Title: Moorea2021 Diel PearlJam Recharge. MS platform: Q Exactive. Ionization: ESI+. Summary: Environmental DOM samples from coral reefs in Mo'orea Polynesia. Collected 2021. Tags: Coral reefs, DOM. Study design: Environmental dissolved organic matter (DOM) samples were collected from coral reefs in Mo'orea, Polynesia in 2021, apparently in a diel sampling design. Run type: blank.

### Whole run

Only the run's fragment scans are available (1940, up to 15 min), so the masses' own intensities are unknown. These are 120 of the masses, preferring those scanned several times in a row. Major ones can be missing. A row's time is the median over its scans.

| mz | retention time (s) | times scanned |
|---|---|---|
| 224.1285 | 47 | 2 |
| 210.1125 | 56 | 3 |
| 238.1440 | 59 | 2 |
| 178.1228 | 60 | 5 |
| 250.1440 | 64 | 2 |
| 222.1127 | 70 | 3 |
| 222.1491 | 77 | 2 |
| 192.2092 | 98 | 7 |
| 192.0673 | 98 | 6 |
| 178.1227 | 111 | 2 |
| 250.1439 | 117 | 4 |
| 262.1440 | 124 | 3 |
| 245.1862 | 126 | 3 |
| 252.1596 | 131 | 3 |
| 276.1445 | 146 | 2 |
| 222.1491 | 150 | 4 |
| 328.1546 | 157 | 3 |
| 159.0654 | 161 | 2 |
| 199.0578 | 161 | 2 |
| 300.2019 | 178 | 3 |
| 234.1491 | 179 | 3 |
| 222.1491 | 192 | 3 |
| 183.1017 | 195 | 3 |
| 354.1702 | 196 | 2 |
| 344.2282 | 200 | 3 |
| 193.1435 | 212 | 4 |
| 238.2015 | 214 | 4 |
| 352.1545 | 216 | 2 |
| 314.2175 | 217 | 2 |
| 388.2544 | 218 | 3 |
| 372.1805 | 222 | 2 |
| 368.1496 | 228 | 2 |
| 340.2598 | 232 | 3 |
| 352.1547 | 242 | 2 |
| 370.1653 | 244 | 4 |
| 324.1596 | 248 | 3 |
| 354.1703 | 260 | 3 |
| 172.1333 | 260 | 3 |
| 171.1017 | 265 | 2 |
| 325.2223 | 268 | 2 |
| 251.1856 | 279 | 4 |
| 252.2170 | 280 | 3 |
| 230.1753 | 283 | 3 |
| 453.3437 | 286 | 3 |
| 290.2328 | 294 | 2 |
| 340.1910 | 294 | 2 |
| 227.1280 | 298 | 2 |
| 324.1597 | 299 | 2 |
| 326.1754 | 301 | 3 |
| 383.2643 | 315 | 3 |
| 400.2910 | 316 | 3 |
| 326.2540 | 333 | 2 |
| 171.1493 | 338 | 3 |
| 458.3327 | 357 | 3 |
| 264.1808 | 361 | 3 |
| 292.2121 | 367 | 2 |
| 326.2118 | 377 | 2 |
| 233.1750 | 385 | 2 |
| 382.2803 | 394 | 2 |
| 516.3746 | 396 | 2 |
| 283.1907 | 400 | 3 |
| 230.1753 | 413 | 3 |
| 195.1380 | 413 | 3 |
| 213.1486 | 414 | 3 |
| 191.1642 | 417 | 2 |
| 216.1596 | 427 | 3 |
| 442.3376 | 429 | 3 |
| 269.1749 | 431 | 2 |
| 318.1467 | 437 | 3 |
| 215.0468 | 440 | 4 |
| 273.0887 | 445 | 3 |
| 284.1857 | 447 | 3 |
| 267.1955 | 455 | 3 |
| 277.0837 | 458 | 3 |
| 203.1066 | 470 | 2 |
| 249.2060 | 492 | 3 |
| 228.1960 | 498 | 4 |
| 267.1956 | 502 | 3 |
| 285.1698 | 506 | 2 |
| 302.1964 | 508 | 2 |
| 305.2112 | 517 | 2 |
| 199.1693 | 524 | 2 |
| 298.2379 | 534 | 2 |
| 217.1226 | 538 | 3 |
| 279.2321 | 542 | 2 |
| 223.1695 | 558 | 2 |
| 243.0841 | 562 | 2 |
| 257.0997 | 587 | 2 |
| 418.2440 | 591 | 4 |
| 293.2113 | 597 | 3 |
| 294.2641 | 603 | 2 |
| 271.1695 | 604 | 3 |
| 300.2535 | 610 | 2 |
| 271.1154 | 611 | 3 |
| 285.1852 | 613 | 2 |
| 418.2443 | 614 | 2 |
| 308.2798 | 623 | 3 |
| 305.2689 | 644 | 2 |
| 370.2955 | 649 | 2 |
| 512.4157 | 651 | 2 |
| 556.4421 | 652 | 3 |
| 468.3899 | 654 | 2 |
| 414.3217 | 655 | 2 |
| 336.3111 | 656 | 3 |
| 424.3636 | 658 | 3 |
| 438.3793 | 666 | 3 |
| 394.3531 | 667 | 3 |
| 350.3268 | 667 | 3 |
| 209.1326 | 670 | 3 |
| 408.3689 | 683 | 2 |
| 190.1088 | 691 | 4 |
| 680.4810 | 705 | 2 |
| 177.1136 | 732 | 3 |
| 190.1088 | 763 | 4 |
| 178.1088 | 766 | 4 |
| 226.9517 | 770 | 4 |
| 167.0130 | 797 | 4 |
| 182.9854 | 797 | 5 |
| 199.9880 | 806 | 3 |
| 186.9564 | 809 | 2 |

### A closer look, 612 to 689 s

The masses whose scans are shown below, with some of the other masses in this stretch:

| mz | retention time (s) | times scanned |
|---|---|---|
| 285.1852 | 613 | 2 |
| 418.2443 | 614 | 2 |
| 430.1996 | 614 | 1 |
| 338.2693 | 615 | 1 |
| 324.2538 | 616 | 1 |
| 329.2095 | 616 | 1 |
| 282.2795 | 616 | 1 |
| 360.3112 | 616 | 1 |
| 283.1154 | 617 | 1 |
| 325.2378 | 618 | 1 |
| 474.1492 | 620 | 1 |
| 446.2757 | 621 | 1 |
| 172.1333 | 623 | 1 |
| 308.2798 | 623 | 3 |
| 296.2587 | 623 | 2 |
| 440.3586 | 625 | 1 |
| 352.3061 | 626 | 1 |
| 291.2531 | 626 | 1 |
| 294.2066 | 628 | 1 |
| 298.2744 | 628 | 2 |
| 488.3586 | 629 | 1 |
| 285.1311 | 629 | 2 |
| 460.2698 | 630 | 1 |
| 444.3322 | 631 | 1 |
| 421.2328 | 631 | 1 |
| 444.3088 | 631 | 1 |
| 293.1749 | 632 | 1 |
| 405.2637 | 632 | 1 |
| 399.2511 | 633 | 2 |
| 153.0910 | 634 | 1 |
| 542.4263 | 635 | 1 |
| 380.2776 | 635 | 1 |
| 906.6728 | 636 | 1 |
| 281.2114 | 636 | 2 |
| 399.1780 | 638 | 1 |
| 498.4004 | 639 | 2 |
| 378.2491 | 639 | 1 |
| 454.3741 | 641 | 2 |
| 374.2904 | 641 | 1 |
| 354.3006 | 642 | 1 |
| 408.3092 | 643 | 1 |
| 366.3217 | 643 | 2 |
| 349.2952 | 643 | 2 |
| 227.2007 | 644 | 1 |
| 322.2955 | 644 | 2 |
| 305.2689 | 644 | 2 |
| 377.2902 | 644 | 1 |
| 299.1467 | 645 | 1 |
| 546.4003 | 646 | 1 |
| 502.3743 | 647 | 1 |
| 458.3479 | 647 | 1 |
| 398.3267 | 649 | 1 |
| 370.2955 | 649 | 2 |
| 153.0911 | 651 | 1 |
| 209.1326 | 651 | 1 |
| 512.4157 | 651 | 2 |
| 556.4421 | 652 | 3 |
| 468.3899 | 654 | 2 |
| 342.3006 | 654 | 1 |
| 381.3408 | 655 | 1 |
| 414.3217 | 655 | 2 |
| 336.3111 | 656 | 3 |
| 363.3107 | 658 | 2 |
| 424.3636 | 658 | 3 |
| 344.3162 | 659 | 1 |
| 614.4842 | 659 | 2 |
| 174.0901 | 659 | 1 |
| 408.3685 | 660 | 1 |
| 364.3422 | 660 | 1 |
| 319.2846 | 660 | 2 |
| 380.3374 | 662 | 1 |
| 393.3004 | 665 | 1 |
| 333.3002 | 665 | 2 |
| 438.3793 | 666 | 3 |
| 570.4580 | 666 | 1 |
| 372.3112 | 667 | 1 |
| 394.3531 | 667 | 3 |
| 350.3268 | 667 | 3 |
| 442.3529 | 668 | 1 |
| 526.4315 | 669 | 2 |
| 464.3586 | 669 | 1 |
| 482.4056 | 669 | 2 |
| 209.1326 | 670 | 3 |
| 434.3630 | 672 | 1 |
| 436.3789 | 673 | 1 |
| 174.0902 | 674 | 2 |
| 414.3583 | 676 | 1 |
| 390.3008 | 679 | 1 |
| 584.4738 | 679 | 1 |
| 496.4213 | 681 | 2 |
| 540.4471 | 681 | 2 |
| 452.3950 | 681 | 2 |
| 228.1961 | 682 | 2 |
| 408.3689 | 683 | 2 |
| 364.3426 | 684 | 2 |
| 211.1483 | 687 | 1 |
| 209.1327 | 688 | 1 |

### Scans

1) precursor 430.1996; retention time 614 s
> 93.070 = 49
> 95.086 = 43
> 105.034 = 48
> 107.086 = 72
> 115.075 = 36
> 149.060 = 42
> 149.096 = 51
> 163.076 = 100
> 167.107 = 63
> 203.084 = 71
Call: By mass alone: 149.096 C10H13O+, 115.075 C6H11O2+, 107.086 C8H11+, 95.086 C7H11+, 93.070 C7H9+. Formula candidates: C20H33NO7P+ 0.30.

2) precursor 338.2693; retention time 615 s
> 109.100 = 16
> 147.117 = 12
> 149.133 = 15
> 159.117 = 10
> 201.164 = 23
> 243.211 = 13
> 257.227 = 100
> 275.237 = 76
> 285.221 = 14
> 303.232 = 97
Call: Ion C20H36NO3+, likely [M+NH4]+ of C20H32O3; structure open. (p = 0.96).
Peaks: 303.232 = C20H31O2+ (H2O + NH3 lost) | 285.221 = C20H29O+ (2 H2O + NH3 lost) | 275.237 = C19H31O+ (CH5NO2 lost) | 257.227 = C19H29+ | 243.211 = C18H27+ | 159.117 = C12H15+ | 149.133 = C11H17+ | 147.117 = C11H15+

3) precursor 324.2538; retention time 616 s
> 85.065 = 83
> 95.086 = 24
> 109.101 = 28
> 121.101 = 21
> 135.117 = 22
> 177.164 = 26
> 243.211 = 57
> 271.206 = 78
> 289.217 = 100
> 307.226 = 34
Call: Composition C19H34NO3+; not identified further. (p = 1.00).
Peaks: 307.226 = C19H31O3+ (NH3 lost) | 289.217 = C19H29O2+ (H2O + NH3 lost) | 271.206 = C19H27O+ (2 H2O + NH3 lost) | 243.211 = C18H27+ | 177.164 = C13H21+ | 135.117 = C10H15+ | 121.101 = C9H13+ | 109.101 = C8H13+ | 95.086 = C7H11+ | 85.065 = C5H9O+

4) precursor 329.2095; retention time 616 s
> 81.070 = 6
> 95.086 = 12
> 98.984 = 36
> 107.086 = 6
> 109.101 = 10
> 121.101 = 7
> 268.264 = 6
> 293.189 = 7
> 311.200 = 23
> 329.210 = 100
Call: Composition C19H30NaO3+; not identified further. This ion alone may not settle the call. (p = 0.95).
Peaks: 329.210 = C19H30NaO3+ (precursor) | 121.101 = C9H13+ | 109.101 = C8H13+ | 107.086 = C8H11+ | 95.086 = C7H11+ | 81.070 = C6H9+

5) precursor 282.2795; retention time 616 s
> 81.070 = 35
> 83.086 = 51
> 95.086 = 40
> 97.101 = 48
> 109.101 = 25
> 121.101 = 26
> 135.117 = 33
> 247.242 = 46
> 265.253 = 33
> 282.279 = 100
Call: Composition C18H36NO+; not identified further. (p = 1.00). Class: Fatty Acyls.
Peaks: 282.279 = C18H36NO+ (precursor) | 265.253 = C18H33O+ (NH3 lost) | 247.242 = C18H31+ (H2O + NH3 lost) | 135.117 = C10H15+ | 121.101 = C9H13+ | 109.101 = C8H13+ | 97.101 = C7H13+ | 95.086 = C7H11+ | 83.086 = C6H11+ | 81.070 = C6H9+

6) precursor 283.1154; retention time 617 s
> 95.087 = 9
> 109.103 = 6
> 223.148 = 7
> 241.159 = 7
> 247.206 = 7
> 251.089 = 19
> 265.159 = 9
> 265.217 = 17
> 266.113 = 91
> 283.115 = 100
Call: Precursor loses CH4O to 251.089. Formula candidates: C18H19OS+ 0.42.

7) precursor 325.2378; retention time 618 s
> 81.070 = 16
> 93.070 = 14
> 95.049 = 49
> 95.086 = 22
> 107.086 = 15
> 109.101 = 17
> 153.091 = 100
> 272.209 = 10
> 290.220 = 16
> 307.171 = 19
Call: Ion C19H33O4+, likely [M+H]+ of C19H32O4; structure open. (p = 0.84).
Peaks: 153.091 = C9H13O2+ | 109.101 = C8H13+ | 107.086 = C8H11+ | 95.086 = C7H11+ | 95.049 = C6H7O+ | 93.070 = C7H9+ | 81.070 = C6H9+

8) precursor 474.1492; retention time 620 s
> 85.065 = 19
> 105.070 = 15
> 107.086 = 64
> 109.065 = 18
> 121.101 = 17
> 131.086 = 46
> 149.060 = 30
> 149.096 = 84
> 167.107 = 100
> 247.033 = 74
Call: By mass alone: 167.107 C10H15O2+, 149.096 C10H13O+, 131.086 C10H11+, 121.101 C9H13+, 109.065 C7H9O+, 107.086 C8H11+, 105.070 C8H9+, 85.065 C5H9O+.

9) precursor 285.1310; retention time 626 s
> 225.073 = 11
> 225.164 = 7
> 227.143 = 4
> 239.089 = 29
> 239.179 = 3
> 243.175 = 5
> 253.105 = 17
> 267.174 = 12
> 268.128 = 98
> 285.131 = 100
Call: Best ion formula, uncertain: C18H21OS+. (p = 0.82).
Peaks: 285.131 = C18H21OS+ (precursor) | 268.128 = C18H20S+• | 253.105 = C17H17S+ (CH4O lost) | 239.089 = C16H15S+ (C2H6O lost) | 227.143 = C16H19O+ (C2H2S lost) | 225.164 = C17H21+ (COS lost) | 225.073 = C15H13S+ (C3H8O lost)

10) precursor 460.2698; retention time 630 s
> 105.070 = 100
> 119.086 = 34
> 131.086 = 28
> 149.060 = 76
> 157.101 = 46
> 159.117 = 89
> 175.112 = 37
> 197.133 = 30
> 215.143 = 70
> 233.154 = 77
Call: Composition C26H38NO6+; not identified further. (p = 0.99).
Peaks: 233.154 = C15H21O2+ | 215.143 = C15H19O+ | 197.133 = C15H17+ | 175.112 = C12H15O+ | 159.117 = C12H15+ | 157.101 = C12H13+ | 149.060 = C9H9O2+ | 131.086 = C10H11+ | 119.086 = C9H11+ | 105.070 = C8H9+

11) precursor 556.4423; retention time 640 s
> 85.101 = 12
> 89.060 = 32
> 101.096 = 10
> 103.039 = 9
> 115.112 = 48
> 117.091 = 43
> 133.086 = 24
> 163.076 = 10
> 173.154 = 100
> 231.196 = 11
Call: Ion C28H62NO9+, likely [M+NH4]+ of C28H58O9; structure open. (p = 0.98). Class: Organooxygen compounds.
Peaks: 231.196 = C13H27O3+ | 173.154 = C10H21O2+ | 163.076 = C10H11O2+ | 133.086 = C6H13O3+ | 117.091 = C6H13O2+ | 115.112 = C7H15O+ | 103.039 = C4H7O3+ | 101.096 = C6H13O+ | 89.060 = C4H9O2+ | 85.101 = C6H13+

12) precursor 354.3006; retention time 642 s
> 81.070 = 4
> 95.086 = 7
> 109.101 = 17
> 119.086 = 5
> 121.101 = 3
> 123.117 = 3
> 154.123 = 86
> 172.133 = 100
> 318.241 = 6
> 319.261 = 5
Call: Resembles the [M+H]+ spectrum of GABA-C12:0 (CCCCCCCCCCCC(=O)NCCCC(=O)O, m/z 286.2377); the precursor differs by +C5H8. Ion C21H40NO3+, neutral C21H39NO3. Treat the relationship as a lead only.
Peaks: 172.133 = C9H18NO2+ | 154.123 = C9H16NO+ | 123.117 = C9H15+ | 121.101 = C9H13+ | 109.101 = C8H13+ | 95.086 = C7H11+ | 81.070 = C6H9+

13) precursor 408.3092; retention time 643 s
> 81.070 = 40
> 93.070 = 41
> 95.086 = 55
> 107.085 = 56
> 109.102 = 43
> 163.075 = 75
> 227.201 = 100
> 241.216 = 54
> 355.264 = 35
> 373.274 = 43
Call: By mass alone: 109.102 C8H13+, 107.085 C8H11+, 95.086 C7H11+, 93.070 C7H9+, 81.070 C6H9+.

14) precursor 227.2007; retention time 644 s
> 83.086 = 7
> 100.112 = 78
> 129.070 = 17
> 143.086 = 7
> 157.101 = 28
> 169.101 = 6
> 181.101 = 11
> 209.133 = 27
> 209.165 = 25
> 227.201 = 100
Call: Best ion formula, uncertain: C14H27O2+. Possibly formed in the source.

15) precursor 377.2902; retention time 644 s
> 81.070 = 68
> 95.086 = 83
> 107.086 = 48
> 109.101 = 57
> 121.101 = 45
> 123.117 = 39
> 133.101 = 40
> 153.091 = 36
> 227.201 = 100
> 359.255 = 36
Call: Best ion formula, uncertain: C20H41O6+. (p = 0.60).
Peaks: 227.201 = C14H27O2+ | 153.091 = C9H13O2+ | 133.101 = C10H13+ | 123.117 = C9H15+ | 121.101 = C9H13+ | 109.101 = C8H13+ | 107.086 = C8H11+ | 95.086 = C7H11+ | 81.070 = C6H9+

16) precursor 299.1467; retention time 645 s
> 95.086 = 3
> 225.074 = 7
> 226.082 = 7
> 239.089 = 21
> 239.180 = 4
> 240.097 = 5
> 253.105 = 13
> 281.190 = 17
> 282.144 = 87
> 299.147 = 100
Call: Ion C19H23OS+, likely [M+H]+ of C19H22OS; structure open. (p = 0.73).
Peaks: 299.147 = C19H23OS+ (precursor) | 282.144 = C19H22S+• | 253.105 = C17H17S+ (C2H6O lost) | 239.180 = C18H23+ (COS lost) | 239.089 = C16H15S+ (C3H8O lost) | 225.074 = C15H13S+ (C4H10O lost)

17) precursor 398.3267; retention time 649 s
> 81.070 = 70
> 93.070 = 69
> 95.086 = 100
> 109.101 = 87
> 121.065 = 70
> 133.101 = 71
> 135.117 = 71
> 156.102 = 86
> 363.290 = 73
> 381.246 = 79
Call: Composition C23H44NO4+; not identified further. (p = 0.94).
Peaks: 363.290 = C23H39O3+ (H2O + NH3 lost) | 156.102 = C8H14NO2+ | 135.117 = C10H15+ | 133.101 = C10H13+ | 121.065 = C8H9O+ | 109.101 = C8H13+ | 95.086 = C7H11+ | 93.070 = C7H9+ | 81.070 = C6H9+

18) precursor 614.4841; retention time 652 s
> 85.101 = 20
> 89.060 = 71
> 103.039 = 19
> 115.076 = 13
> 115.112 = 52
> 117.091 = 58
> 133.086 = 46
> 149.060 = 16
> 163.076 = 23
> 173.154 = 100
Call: Ion C31H68NO10+, likely [M+NH4]+ of C31H64O10; structure open. (p = 0.92). Class: Organooxygen compounds.
Ranked candidates for C31H64O10 [M+NH4]+: CCCCOCC(C)OCC(C)OCC(C)OCC(C)OCC(C)OCC(C)OCC(C)OCC(C)OCC(C)O, p=43% | CCCCOC(C)COC(C)COC(C)COC(C)COC(C)COC(C)COC(C)COC(C)COC(C)CO, p=14% | other, p=43%
Peaks: 173.154 = C10H21O2+ | 163.076 = C10H11O2+ | 149.060 = C9H9O2+ | 133.086 = C6H13O3+ | 117.091 = C6H13O2+ | 115.112 = C7H15O+ | 115.076 = C6H11O2+ | 103.039 = C4H7O3+ | 89.060 = C4H9O2+ | 85.101 = C6H13+

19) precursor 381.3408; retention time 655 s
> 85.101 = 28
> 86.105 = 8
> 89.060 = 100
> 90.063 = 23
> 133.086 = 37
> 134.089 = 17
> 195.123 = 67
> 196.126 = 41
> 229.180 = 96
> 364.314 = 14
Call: Likely 3,6,9,12-Tetraoxatetracosan-1-ol, CCCCCCCCCCCCOCCOCCOCCOCCO or a close isomer (C20H42O5, [M+NH4]+). (p = 0.79) Class: Organooxygen compounds. The selected precursor is its M+1 isotope peak.

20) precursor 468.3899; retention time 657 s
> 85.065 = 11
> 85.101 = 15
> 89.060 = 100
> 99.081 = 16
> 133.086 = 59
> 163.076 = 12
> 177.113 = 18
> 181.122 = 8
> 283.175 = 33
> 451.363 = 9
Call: Ion C24H54NO7+, likely [M+NH4]+ of C24H50O7; structure open. (p = 0.79). Class: Organooxygen compounds.
Ranked candidates for C24H50O7 [M+NH4]+: Hexaethylene glycol monododecyl ether, CCCCCCCCCCCCOCCOCCOCCOCCOCCOCCO, p=38% | CCCCCCCCCCC(C)OCCOCCOCCOCCOCCOCCO (in silico), p=5% | other, p=57%
Peaks: 451.363 = C24H51O7+ (NH3 lost) | 283.175 = C12H27O7+ | 181.122 = C11H17O2+ | 163.076 = C10H11O2+ | 99.081 = C6H11O+ | 85.101 = C6H13+ | 85.065 = C5H9O+

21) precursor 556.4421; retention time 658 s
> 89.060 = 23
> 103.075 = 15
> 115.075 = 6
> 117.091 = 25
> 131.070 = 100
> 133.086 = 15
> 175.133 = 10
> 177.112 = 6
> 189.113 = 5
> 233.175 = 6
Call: Tentatively Octaethylene glycol monododecyl ether, CCCCCCCCCCCCOCCOCCOCCOCCOCCOCCOCCOCCO or a related isomer (C28H58O9, [M+NH4]+). (p = 0.65). Class: Organooxygen compounds.
Peaks: 233.175 = C12H25O4+ | 189.113 = C9H17O4+ | 177.112 = C8H17O4+ | 175.133 = C9H19O3+ | 133.086 = C6H13O3+ | 131.070 = C6H11O3+ | 117.091 = C6H13O2+ | 115.075 = C6H11O2+ | 103.075 = C5H11O2+ | 89.060 = C4H9O2+

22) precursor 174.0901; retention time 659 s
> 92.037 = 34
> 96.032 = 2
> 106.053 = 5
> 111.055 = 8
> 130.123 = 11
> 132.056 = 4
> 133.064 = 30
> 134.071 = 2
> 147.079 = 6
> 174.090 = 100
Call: Precursor loses HCN to 147.079. By mass alone: 134.071 C7H8N3+, 132.056 C7H6N3+.

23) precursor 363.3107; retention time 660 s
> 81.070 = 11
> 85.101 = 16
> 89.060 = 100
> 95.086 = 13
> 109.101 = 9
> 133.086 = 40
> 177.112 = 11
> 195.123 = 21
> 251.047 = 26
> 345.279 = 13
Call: Tentatively 3,6,9,12-Tetraoxatetracosan-1-ol, CCCCCCCCCCCCOCCOCCOCCOCCO or a related isomer (C20H42O5, [M+H]+). (p = 0.56). Class: Organooxygen compounds.
Ranked candidates for C20H42O5 [M+H]+: 3,6,9,12-Tetraoxatetracosan-1-ol, CCCCCCCCCCCCOCCOCCOCCOCCO, p=29% | 2-[2-[2-[2-(3-methylundecoxy)ethoxy]ethoxy]ethoxy]ethanol, CCCCCCCCC(C)CCOCCOCCOCCOCCO, p=3% | other, p=68%
Peaks: 195.123 = C8H19O5+ | 109.101 = C8H13+ | 95.086 = C7H11+ | 85.101 = C6H13+ | 81.070 = C6H9+

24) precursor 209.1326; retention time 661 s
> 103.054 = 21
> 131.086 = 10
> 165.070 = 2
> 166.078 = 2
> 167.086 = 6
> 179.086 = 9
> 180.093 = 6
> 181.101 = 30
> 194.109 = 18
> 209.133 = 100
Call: Composition C16H17+; not identified further. (p = 1.00).
Peaks: 209.133 = C16H17+ (precursor) | 194.109 = C15H14+• | 181.101 = C14H13+ (C2H4 lost) | 180.093 = C14H12+• | 179.086 = C14H11+ (C2H6 lost) | 167.086 = C13H11+ (C3H6 lost) | 165.070 = C13H9+ (C3H8 lost) | 131.086 = C10H11+ (C6H6 lost) | 103.054 = C8H7+

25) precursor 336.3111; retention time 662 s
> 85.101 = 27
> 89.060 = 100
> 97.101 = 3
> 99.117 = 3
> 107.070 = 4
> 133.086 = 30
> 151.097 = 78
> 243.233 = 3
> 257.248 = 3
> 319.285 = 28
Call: Likely Triethylene Glycol Monododecyl Ether, CCCCCCCCCCCCOCCOCCOCCO or a close isomer (C18H38O4, [M+NH4]+). (p = 0.72). Class: Organooxygen compounds.
Peaks: 319.285 = C18H39O4+ (NH3 lost) | 151.097 = C6H15O4+ | 107.070 = C4H11O3+ | 85.101 = C6H13+

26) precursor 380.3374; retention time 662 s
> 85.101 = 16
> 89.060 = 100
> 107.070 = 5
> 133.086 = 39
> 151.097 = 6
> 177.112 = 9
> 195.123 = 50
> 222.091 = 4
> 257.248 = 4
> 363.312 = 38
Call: Elutes with scan 23, and together they fit one molecule, C20H42O5, as [M+H]+ there and [M+NH4]+ here. Likely 3,6,9,12-Tetraoxatetracosan-1-ol, CCCCCCCCCCCCOCCOCCOCCOCCO or a close isomer (C20H42O5, [M+NH4]+). (p = 0.82). Class: Organooxygen compounds.
Peaks: 363.312 = C20H43O5+ (NH3 lost) | 195.123 = C8H19O5+ | 151.097 = C6H15O4+ | 107.070 = C4H11O3+ | 85.101 = C6H13+

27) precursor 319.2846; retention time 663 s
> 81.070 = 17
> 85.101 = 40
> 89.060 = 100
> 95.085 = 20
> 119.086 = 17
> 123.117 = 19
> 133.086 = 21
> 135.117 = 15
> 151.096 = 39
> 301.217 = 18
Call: Elutes with scan 25, and the two masses fit one molecule, C18H38O4, as [M+NH4]+ there and [M+H]+ here. The ion is then C18H39O4+.
Ranked candidates for C18H38O4 [M+H]+: Triethylene Glycol Monododecyl Ether, CCCCCCCCCCCCOCCOCCOCCO, p=10% | other, p=90%
Peaks: 151.096 = C6H15O4+ | 135.117 = C10H15+ | 123.117 = C9H15+ | 119.086 = C9H11+ | 95.085 = C7H11+ | 85.101 = C6H13+ | 81.070 = C6H9+

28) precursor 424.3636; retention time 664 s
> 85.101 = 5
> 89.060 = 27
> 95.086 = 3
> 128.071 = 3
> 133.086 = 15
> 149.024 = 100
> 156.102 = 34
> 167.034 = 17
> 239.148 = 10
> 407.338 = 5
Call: Composition C22H50NO6+; not identified further.

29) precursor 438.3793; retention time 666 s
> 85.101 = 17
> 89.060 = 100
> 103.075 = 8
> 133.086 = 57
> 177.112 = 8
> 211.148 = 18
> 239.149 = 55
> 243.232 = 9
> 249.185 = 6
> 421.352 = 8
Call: Ion C23H52NO6+, likely [M+NH4]+ of C23H48O6; structure open. (p = 0.84). Class: Organooxygen compounds.
Ranked candidates for C23H48O6 [M+NH4]+: 2-[2-[2-[2-(2-tridecoxyethoxy)ethoxy]ethoxy]ethoxy]ethanol, CCCCCCCCCCCCCOCCOCCOCCOCCOCCO, p=13% | CCCCCCCCCCCC(C)OCCOCCOCCOCCOCCO (in silico), p=8% | CCCCCCCC(CCCCC)OCCOCCOCCOCCOCCO, p=3% | other, p=76%
Peaks: 421.352 = C23H49O6+ (NH3 lost) | 239.149 = C10H23O6+ | 103.075 = C5H11O2+ | 85.101 = C6H13+

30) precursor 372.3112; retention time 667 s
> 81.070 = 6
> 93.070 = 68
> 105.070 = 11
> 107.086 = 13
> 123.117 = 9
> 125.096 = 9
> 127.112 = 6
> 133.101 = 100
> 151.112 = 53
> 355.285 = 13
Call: Ion C21H42NO4+, likely [M+NH4]+ of C21H38O4; structure open. (p = 0.77).
Peaks: 355.285 = C21H39O4+ (NH3 lost) | 151.112 = C10H15O+ | 133.101 = C10H13+ | 127.112 = C8H15O+ | 125.096 = C8H13O+ | 123.117 = C9H15+ | 107.086 = C8H11+ | 105.070 = C8H9+ | 93.070 = C7H9+ | 81.070 = C6H9+

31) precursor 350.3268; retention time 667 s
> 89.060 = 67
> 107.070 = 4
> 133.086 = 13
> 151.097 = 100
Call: Tentatively 2-[2-(2-tridecoxyethoxy)ethoxy]ethanol, CCCCCCCCCCCCCOCCOCCOCCO or a related isomer (C19H40O4, [M+NH4]+). (p = 0.50). Class: Organooxygen compounds.
Peaks: 151.097 = C6H15O4+

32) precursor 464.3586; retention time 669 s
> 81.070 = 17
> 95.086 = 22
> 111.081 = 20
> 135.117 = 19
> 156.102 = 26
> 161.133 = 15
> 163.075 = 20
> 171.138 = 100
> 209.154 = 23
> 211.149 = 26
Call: Composition C24H50NO7+; not identified further. This scan alone may not settle the call. (p = 0.92).
Peaks: 211.149 = C16H19+ | 209.154 = C13H21O2+ | 171.138 = C10H19O2+ | 163.075 = C10H11O2+ | 161.133 = C12H17+ | 156.102 = C8H14NO2+ | 135.117 = C10H15+ | 111.081 = C7H11O+ | 95.086 = C7H11+ | 81.070 = C6H9+

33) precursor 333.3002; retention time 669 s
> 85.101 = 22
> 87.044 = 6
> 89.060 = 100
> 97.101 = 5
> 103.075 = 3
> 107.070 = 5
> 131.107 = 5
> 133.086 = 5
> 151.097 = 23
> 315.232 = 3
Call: Appears at about the same time as scan 31, and the two masses fit one molecule, C19H40O4, as [M+NH4]+ there and [M+H]+ here. Tentatively 2-[2-(2-tridecoxyethoxy)ethoxy]ethanol, CCCCCCCCCCCCCOCCOCCOCCO or a related isomer (C19H40O4, [M+H]+). (p = 0.60). Class: Organooxygen compounds.
Peaks: 151.097 = C6H15O4+ | 131.107 = C7H15O2+ | 107.070 = C4H11O3+ | 97.101 = C7H13+ | 87.044 = C4H7O2+ | 85.101 = C6H13+

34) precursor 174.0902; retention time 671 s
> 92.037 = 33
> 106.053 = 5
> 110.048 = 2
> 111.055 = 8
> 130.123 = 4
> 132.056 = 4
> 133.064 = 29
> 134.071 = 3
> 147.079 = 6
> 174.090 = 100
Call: Precursor loses HCN to 147.079. By mass alone: 134.071 C7H8N3+, 132.056 C7H6N3+.

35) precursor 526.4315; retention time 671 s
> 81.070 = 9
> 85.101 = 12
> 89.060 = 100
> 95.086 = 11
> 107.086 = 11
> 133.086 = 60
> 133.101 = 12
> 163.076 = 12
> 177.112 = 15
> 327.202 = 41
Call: Ion C27H60NO8+, likely [M+NH4]+ of C27H56O8; structure open. (p = 0.89). Class: Organooxygen compounds.
Ranked candidates for C27H56O8 [M+NH4]+: CCCCCCCCCCCCCOCCOCCOCCOCCOCCOCCOCCO, p=19% | CCCCCCCCCCCC(C)OCCOCCOCCOCCOCCOCCOCCO (in silico), p=10% | other, p=71%
Peaks: 327.202 = C14H31O8+ | 163.076 = C10H11O2+ | 133.101 = C10H13+ | 107.086 = C8H11+ | 95.086 = C7H11+ | 85.101 = C6H13+ | 81.070 = C6H9+

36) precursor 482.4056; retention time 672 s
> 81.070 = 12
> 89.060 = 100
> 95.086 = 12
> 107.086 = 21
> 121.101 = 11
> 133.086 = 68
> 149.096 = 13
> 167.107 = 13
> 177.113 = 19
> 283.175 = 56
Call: Ion C25H56NO7+, likely [M+NH4]+ of C25H52O7; structure open. (p = 0.93). Class: Organooxygen compounds. This scan alone may not settle the call.
Peaks: 283.175 = C12H27O7+ | 167.107 = C10H15O2+ | 149.096 = C10H13O+ | 121.101 = C9H13+ | 107.086 = C8H11+ | 95.086 = C7H11+ | 81.070 = C6H9+

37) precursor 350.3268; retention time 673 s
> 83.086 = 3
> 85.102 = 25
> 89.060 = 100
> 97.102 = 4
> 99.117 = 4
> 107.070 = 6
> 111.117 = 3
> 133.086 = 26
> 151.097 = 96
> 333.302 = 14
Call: Tentatively 2-[2-(2-tridecoxyethoxy)ethoxy]ethanol, CCCCCCCCCCCCCOCCOCCOCCO or a related isomer (C19H40O4, [M+NH4]+). (p = 0.55). Class: Organooxygen compounds.
Peaks: 151.097 = C6H15O4+ | 107.070 = C4H11O3+ | 85.102 = C6H13+

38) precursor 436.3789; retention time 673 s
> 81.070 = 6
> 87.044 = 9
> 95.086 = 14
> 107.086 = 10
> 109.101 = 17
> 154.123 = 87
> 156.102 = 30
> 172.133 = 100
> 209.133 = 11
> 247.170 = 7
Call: Ion C27H50NO3+, likely [M+H]+ of C27H49NO3; structure open. This scan alone may not settle the call. (p = 0.85).
Peaks: 209.133 = C16H17+ | 172.133 = C9H18NO2+ | 156.102 = C8H14NO2+ | 154.123 = C9H16NO+ | 109.101 = C8H13+ | 107.086 = C8H11+ | 95.086 = C7H11+ | 87.044 = C4H7O2+ | 81.070 = C6H9+

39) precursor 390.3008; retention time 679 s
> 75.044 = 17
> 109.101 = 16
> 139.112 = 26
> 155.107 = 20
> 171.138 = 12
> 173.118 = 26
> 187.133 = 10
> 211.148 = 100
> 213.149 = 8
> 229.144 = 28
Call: Best ion formula, uncertain: C24H40NO3+. (p = 0.85).
Peaks: 213.149 = C12H21O3+ | 211.148 = C16H19+ | 187.133 = C10H19O3+ | 173.118 = C9H17O3+ | 171.138 = C10H19O2+ | 155.107 = C9H15O2+ | 139.112 = C9H15O+ | 109.101 = C8H13+ | 75.044 = C3H7O2+

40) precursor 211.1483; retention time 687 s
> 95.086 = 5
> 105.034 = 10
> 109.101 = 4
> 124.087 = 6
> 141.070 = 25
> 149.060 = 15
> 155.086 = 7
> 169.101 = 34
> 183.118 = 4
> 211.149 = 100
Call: Composition C16H19+; not identified further. (p = 0.98).
Peaks: 211.149 = C16H19+ (precursor) | 183.118 = C14H15+ (C2H4 lost) | 169.101 = C13H13+ (C3H6 lost) | 155.086 = C12H11+ (C4H8 lost) | 141.070 = C11H9+ (C5H10 lost) | 109.101 = C8H13+ | 95.086 = C7H11+

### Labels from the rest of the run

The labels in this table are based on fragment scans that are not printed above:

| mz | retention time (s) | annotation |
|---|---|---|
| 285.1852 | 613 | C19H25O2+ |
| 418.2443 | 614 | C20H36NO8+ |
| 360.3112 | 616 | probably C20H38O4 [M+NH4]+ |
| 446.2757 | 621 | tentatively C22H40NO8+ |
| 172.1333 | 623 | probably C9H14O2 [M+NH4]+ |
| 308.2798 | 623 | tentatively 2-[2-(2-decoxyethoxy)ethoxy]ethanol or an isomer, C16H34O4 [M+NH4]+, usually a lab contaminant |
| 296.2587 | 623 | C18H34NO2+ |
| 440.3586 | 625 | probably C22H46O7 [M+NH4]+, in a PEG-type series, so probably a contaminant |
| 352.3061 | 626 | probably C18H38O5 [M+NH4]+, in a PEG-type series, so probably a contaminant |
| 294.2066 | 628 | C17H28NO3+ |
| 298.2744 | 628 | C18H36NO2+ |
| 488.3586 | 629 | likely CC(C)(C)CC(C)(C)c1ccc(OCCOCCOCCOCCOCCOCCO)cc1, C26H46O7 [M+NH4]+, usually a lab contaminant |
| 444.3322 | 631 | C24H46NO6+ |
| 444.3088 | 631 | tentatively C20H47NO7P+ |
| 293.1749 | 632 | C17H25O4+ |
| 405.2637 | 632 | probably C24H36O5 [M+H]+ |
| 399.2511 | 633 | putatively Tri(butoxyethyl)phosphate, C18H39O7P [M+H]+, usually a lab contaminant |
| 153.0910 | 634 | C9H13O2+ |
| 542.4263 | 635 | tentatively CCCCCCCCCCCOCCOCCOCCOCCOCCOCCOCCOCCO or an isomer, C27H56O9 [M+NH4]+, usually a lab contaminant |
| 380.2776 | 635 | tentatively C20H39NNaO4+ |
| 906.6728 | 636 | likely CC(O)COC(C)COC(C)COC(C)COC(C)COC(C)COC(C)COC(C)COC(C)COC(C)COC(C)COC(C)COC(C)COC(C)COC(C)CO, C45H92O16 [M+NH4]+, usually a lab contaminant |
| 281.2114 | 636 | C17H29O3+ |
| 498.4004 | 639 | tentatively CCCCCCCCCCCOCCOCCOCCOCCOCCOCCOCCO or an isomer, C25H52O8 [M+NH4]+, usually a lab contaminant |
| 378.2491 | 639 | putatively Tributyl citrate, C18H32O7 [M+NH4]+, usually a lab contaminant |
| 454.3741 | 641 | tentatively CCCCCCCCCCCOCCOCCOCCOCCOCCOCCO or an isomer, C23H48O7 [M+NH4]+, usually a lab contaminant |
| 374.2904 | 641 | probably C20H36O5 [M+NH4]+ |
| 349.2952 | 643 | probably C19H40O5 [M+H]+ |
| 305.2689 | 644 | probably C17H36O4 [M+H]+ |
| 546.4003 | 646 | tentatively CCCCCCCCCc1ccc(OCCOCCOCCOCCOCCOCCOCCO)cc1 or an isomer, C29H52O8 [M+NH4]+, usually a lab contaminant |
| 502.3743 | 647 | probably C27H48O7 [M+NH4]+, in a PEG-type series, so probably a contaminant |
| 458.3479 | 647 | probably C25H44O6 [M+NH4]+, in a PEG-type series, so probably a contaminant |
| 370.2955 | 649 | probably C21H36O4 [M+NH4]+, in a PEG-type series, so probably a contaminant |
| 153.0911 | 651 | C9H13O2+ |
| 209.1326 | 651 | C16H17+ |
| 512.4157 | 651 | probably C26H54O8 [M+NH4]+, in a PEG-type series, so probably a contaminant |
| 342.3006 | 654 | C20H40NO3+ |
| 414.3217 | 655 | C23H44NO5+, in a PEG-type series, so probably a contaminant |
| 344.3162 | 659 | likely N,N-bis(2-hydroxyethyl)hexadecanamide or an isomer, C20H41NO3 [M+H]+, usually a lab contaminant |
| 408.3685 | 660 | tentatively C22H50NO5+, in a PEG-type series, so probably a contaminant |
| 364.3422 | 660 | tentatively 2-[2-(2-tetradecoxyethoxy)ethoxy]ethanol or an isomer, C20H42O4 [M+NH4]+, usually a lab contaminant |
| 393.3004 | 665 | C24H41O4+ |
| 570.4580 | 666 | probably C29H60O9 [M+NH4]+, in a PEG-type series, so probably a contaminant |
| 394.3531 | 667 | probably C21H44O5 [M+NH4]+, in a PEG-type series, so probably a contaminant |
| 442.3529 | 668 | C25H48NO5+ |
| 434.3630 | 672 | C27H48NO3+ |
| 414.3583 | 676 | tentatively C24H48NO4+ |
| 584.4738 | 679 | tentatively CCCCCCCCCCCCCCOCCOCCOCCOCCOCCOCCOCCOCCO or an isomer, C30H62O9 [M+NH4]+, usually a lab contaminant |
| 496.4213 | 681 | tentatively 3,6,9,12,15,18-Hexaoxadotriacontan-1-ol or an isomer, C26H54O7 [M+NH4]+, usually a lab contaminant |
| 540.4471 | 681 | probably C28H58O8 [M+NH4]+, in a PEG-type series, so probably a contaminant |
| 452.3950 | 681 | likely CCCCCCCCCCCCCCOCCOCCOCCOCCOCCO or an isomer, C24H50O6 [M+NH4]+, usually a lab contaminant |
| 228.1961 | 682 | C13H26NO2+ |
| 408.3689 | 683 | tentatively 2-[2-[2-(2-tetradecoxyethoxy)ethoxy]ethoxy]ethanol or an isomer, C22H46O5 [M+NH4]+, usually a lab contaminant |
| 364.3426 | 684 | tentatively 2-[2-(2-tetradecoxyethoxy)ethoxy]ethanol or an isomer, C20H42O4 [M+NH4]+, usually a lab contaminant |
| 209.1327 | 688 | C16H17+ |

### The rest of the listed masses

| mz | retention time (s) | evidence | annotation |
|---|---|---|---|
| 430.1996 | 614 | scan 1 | unknown |
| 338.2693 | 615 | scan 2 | probably C20H32O3 [M+NH4]+ |
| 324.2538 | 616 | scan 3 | C19H34NO3+ |
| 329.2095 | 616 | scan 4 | probably C19H30NaO3+ |
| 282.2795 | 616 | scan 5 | C18H36NO+ |
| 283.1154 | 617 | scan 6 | unknown |
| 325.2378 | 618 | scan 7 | probably C19H32O4 [M+H]+ |
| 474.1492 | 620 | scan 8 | unknown |
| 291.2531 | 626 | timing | probably [M+H]+ of the molecule that gives 308.2798 (tentatively 2-[2-(2-decoxyethoxy)ethoxy]ethanol or an isomer), usually a lab contaminant |
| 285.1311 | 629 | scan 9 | tentatively C18H21OS+ |
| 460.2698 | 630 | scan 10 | C26H38NO6+ |
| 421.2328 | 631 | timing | probably [M+Na]+ of the molecule that gives 399.2511 (putatively Tri(butoxyethyl)phosphate), usually a lab contaminant |
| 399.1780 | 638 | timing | probably [M+K]+ of the molecule that gives 378.2491 (putatively Tributyl citrate), usually a lab contaminant |
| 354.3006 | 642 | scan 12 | probably C21H39NO3 [M+H]+ |
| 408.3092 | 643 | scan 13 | unknown |
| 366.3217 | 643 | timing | probably [M+NH4]+ of the molecule that gives 349.2952 (C19H40O5) |
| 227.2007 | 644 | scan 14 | tentatively C14H27O2+ |
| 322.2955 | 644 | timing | probably [M+NH4]+ of the molecule that gives 305.2689 (C17H36O4) |
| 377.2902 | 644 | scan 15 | tentatively C20H41O6+ |
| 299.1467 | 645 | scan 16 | probably C19H22OS [M+H]+ |
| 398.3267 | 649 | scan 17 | C23H44NO4+ |
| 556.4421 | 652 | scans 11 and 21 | tentatively Octaethylene glycol monododecyl ether or an isomer, C28H58O9 [M+NH4]+, usually a lab contaminant |
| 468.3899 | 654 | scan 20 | probably C24H50O7 [M+NH4]+, in a PEG-type series, so probably a contaminant |
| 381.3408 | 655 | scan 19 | perhaps an isotope peak of C20H46NO5+ |
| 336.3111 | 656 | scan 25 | likely Triethylene Glycol Monododecyl Ether or an isomer, C18H38O4 [M+NH4]+, usually a lab contaminant |
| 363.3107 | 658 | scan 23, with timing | probably [M+H]+ of the molecule that gives 380.3374 (likely 3,6,9,12-Tetraoxatetracosan-1-ol or an isomer), usually a lab contaminant |
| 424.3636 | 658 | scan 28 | probably C22H50NO6+, in a PEG-type series, so probably a contaminant |
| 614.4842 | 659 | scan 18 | probably C31H64O10 [M+NH4]+ |
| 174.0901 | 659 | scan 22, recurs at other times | unknown (perhaps background, or a peak's tail) |
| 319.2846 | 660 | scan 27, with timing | probably [M+H]+ of the molecule that gives 336.3111 (likely Triethylene Glycol Monododecyl Ether or an isomer), usually a lab contaminant |
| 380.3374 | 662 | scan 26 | likely 3,6,9,12-Tetraoxatetracosan-1-ol or an isomer, C20H42O5 [M+NH4]+, usually a lab contaminant |
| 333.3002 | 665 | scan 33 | tentatively 2-[2-(2-tridecoxyethoxy)ethoxy]ethanol or an isomer, C19H40O4 [M+H]+, usually a lab contaminant |
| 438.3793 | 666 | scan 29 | probably C23H48O6 [M+NH4]+, in a PEG-type series, so probably a contaminant |
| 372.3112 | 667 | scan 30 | probably C21H38O4 [M+NH4]+ |
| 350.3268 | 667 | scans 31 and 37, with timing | probably [M+NH4]+ of the molecule that gives 333.3002 (tentatively 2-[2-(2-tridecoxyethoxy)ethoxy]ethanol or an isomer), usually a lab contaminant |
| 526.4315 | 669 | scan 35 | probably C27H56O8 [M+NH4]+, in a PEG-type series, so probably a contaminant |
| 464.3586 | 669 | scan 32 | probably C24H50NO7+ |
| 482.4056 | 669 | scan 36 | probably C25H52O7 [M+NH4]+, in a PEG-type series, so probably a contaminant |
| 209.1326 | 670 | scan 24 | C16H17+ |
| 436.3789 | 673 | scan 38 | probably C27H49NO3 [M+H]+ |
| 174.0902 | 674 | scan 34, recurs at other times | unknown (perhaps background, or a peak's tail) |
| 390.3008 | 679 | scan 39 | tentatively C24H40NO3+ |
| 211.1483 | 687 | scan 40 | C16H19+ |

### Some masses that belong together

- At 623 s, 2 masses probably come from one molecule, tentatively 2-[2-(2-decoxyethoxy)ethoxy]ethanol or an isomer (C16H34O4), usually a lab contaminant: 308.2798 [M+NH4]+ and 291.2531 [M+H]+.
- At 633 s, 2 masses probably come from one molecule, putatively Tri(butoxyethyl)phosphate (C18H39O7P), usually a lab contaminant: 399.2511 [M+H]+ and 421.2328 [M+Na]+.
- At 639 s, 2 masses probably come from one molecule, putatively Tributyl citrate (C18H32O7), usually a lab contaminant: 378.2491 [M+NH4]+ and 399.1780 [M+K]+.
- At 643 s, 2 masses probably come from one molecule, C19H40O5: 349.2952 [M+H]+ and 366.3217 [M+NH4]+.
- At 644 s, 2 masses probably come from one molecule, C17H36O4: 305.2689 [M+H]+ and 322.2955 [M+NH4]+.
- At 656 s, 2 masses probably come from one molecule, likely Triethylene Glycol Monododecyl Ether or an isomer (C18H38O4), usually a lab contaminant: 336.3111 [M+NH4]+ and 319.2846 [M+H]+.
- At 662 s, 2 masses probably come from one molecule, likely 3,6,9,12-Tetraoxatetracosan-1-ol or an isomer (C20H42O5), usually a lab contaminant: 380.3374 [M+NH4]+ and 363.3107 [M+H]+.
- At 665 s, 2 masses probably come from one molecule, tentatively 2-[2-(2-tridecoxyethoxy)ethoxy]ethanol or an isomer (C19H40O4), usually a lab contaminant: 333.3002 [M+H]+ and 350.3268 [M+NH4]+.